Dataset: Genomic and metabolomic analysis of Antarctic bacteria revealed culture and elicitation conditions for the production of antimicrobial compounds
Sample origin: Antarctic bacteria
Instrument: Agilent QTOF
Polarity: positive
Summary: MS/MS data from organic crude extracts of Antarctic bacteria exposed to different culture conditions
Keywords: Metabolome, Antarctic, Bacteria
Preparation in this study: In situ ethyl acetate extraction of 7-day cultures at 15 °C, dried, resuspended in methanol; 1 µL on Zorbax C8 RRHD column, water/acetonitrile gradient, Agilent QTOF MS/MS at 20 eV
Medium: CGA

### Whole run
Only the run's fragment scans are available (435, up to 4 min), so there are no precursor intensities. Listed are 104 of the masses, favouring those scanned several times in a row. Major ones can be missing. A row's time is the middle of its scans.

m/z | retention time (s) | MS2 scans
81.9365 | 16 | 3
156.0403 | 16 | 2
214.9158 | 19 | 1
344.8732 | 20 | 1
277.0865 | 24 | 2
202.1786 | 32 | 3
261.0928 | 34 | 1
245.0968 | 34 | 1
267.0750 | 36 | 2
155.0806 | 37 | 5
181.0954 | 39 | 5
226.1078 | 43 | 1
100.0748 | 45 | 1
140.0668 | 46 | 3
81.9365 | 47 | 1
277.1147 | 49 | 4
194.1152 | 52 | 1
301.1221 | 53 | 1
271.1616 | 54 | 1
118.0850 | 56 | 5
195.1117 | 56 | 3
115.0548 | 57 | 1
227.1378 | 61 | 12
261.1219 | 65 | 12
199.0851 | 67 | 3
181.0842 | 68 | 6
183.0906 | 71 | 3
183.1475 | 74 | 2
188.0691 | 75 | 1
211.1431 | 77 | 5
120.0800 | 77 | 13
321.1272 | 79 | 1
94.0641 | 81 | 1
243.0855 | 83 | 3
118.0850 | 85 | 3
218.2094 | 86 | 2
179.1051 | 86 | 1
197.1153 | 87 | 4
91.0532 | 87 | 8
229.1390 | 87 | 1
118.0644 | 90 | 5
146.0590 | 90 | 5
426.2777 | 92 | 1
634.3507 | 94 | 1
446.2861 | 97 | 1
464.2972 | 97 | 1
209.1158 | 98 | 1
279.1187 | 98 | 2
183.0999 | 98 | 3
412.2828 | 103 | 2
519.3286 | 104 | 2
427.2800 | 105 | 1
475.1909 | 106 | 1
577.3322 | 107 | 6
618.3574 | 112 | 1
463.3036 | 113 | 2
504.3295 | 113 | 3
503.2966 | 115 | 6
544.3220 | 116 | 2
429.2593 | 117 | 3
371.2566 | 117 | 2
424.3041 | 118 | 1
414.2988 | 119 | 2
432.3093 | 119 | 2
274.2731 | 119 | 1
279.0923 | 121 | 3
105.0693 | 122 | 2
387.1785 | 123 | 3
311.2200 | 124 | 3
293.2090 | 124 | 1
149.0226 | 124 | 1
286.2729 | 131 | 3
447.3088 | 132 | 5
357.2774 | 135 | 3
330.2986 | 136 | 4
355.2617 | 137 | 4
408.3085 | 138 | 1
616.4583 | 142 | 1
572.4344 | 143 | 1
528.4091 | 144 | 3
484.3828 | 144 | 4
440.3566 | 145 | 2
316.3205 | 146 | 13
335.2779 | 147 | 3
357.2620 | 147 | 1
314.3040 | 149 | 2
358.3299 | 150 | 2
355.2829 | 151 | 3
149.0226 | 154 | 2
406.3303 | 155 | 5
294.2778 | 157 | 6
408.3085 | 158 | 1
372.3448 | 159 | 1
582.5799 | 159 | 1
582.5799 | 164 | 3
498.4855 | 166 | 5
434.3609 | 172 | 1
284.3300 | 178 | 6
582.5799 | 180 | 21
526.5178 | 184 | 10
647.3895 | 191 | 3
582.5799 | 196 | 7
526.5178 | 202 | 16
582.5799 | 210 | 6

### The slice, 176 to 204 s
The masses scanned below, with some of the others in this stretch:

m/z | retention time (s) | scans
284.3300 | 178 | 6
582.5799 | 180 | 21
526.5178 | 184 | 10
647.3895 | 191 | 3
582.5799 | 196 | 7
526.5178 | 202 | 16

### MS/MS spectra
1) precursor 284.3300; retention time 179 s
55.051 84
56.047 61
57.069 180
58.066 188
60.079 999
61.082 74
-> C19H42N+; most likely C19H42N as [M]+. No structure assigned. Confidence 0.97. Likely class: Organonitrogen compounds.
Assigned peaks:
- 57.069 = C4H9+
- 58.066 = C3H8N+
- 60.079 = C3H10N+
Possible structures for C19H42N [M]+ (probability):
- cetrimonium, CCCCCCCCCCCCCCCC[N+](C)(C)C (0.17)
- other (0.83)

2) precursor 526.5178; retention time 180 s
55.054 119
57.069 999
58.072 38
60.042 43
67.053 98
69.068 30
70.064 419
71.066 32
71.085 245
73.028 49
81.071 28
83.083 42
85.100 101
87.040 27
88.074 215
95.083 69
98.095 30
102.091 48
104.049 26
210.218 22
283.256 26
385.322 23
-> Ion formula C33H68NO3+; adduct and structure open. Confidence 0.96.
Assigned peaks:
- 55.054 = C4H7+
- 57.069 = C4H9+
- 67.053 = C5H7+
- 71.085 = C5H11+
- 73.028 = C3H5O2+
- 85.100 = C6H13+

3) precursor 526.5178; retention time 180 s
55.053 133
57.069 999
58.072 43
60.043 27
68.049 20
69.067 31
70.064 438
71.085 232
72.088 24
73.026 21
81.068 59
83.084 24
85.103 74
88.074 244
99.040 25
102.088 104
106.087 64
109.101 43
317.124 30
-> Ion formula C33H68NO3+; adduct and structure open. Confidence 0.96.
Assigned peaks:
- 55.053 = C4H7+
- 57.069 = C4H9+
- 71.085 = C5H11+
- 81.068 = C6H9+
- 109.101 = C8H13+

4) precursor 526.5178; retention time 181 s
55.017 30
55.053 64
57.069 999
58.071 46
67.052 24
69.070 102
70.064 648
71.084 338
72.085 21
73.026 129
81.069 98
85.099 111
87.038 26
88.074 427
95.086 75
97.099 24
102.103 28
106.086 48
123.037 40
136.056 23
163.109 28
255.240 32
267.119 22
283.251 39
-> Ion formula C33H68NO3+; adduct and structure open. Confidence 0.96.
Assigned peaks:
- 55.053 = C4H7+
- 57.069 = C4H9+
- 69.070 = C5H9+
- 71.084 = C5H11+
- 81.069 = C6H9+
- 95.086 = C7H11+

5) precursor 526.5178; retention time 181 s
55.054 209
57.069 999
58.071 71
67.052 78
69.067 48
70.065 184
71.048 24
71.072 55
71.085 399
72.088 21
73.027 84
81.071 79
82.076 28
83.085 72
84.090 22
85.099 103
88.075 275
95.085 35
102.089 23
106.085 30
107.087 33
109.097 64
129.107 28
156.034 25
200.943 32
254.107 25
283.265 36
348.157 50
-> Ion formula C33H68NO3+; adduct and structure open. Confidence 0.96.
Assigned peaks:
- 55.054 = C4H7+
- 57.069 = C4H9+
- 71.085 = C5H11+
- 73.027 = C3H5O2+
- 81.071 = C6H9+
- 83.085 = C6H11+
- 85.099 = C6H13+

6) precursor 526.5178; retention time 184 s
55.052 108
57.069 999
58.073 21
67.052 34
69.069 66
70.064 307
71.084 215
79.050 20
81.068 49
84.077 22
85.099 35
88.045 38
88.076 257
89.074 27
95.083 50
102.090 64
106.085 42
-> Ion formula C33H68NO3+; adduct and structure open. Confidence 0.96.
Assigned peaks:
- 57.069 = C4H9+
- 69.069 = C5H9+
- 71.084 = C5H11+
- 81.068 = C6H9+

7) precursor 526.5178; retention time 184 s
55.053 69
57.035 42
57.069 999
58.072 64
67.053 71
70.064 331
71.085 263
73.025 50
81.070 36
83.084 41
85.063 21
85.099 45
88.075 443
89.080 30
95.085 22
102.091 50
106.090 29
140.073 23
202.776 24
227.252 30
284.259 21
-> Ion formula C33H68NO3+; adduct and structure open. Confidence 0.96.
Assigned peaks:
- 55.053 = C4H7+
- 57.069 = C4H9+
- 67.053 = C5H7+
- 71.085 = C5H11+
- 83.084 = C6H11+

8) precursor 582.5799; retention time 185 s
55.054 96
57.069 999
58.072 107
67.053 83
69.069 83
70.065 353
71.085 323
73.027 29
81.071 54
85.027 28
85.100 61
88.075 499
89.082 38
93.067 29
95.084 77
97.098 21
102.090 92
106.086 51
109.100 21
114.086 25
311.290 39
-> C37H76NO3+ fits the precursor's mass; [M+H]+ of C37H75NO3. Structure not assigned.
Assigned peaks:
- 55.054 = C4H7+
- 57.069 = C4H9+
- 67.053 = C5H7+
- 69.069 = C5H9+
- 70.065 = C4H8N+
- 71.085 = C5H11+
- 81.071 = C6H9+
- 85.100 = C6H13+
- 88.075 = C4H10NO+
- 95.084 = C7H11+
- 102.090 = C5H12NO+
- 106.086 = C4H12NO2+

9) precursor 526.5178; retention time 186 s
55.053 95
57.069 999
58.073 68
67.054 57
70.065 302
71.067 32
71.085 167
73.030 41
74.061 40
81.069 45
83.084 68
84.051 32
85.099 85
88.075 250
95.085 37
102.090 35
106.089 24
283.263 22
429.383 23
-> Ion formula C33H68NO3+; adduct and structure open. Confidence 0.96.
Assigned peaks:
- 55.053 = C4H7+
- 57.069 = C4H9+
- 67.054 = C5H7+
- 71.085 = C5H11+
- 73.030 = C3H5O2+
- 81.069 = C6H9+

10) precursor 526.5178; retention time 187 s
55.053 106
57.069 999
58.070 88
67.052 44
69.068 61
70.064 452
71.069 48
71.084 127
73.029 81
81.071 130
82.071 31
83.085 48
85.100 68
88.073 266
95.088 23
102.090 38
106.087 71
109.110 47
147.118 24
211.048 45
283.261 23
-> Ion formula C33H68NO3+; adduct and structure open. Confidence 0.96.
Assigned peaks:
- 55.053 = C4H7+
- 57.069 = C4H9+
- 69.068 = C5H9+
- 71.084 = C5H11+
- 73.029 = C3H5O2+
- 81.071 = C6H9+
- 83.085 = C6H11+
- 85.100 = C6H13+

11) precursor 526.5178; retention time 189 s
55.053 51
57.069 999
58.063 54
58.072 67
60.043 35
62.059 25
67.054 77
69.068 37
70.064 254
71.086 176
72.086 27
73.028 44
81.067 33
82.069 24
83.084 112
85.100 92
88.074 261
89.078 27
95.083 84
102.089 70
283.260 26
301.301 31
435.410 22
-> Ion formula C33H68NO3+; adduct and structure open. Confidence 0.96.
Assigned peaks:
- 55.053 = C4H7+
- 57.069 = C4H9+
- 67.054 = C5H7+
- 71.086 = C5H11+
- 73.028 = C3H5O2+
- 83.084 = C6H11+
- 85.100 = C6H13+

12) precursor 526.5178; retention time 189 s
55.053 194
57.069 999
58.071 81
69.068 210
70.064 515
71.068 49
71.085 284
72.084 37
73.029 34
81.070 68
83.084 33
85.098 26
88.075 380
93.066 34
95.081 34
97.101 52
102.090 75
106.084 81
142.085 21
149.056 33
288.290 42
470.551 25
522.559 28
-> Ion formula C33H68NO3+; adduct and structure open. Confidence 0.96.
Assigned peaks:
- 55.053 = C4H7+
- 57.069 = C4H9+
- 71.085 = C5H11+
- 81.070 = C6H9+
- 97.101 = C7H13+
- 288.290 = C17H38NO2+

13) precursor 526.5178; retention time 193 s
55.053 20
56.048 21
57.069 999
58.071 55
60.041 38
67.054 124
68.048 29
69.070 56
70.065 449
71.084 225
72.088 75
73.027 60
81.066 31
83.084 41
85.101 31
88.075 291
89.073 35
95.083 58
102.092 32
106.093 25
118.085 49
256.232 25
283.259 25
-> Ion formula C33H68NO3+; adduct and structure open. Confidence 0.96.
Assigned peaks:
- 57.069 = C4H9+
- 67.054 = C5H7+
- 69.070 = C5H9+
- 71.084 = C5H11+
- 73.027 = C3H5O2+
- 83.084 = C6H11+

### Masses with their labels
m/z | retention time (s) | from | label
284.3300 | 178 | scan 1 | probably C19H42N [M]+
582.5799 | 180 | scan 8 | probably C37H75NO3 [M+H]+
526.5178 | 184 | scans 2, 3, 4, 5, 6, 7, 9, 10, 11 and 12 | C33H68NO3+
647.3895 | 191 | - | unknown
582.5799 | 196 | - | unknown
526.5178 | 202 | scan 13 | C33H68NO3+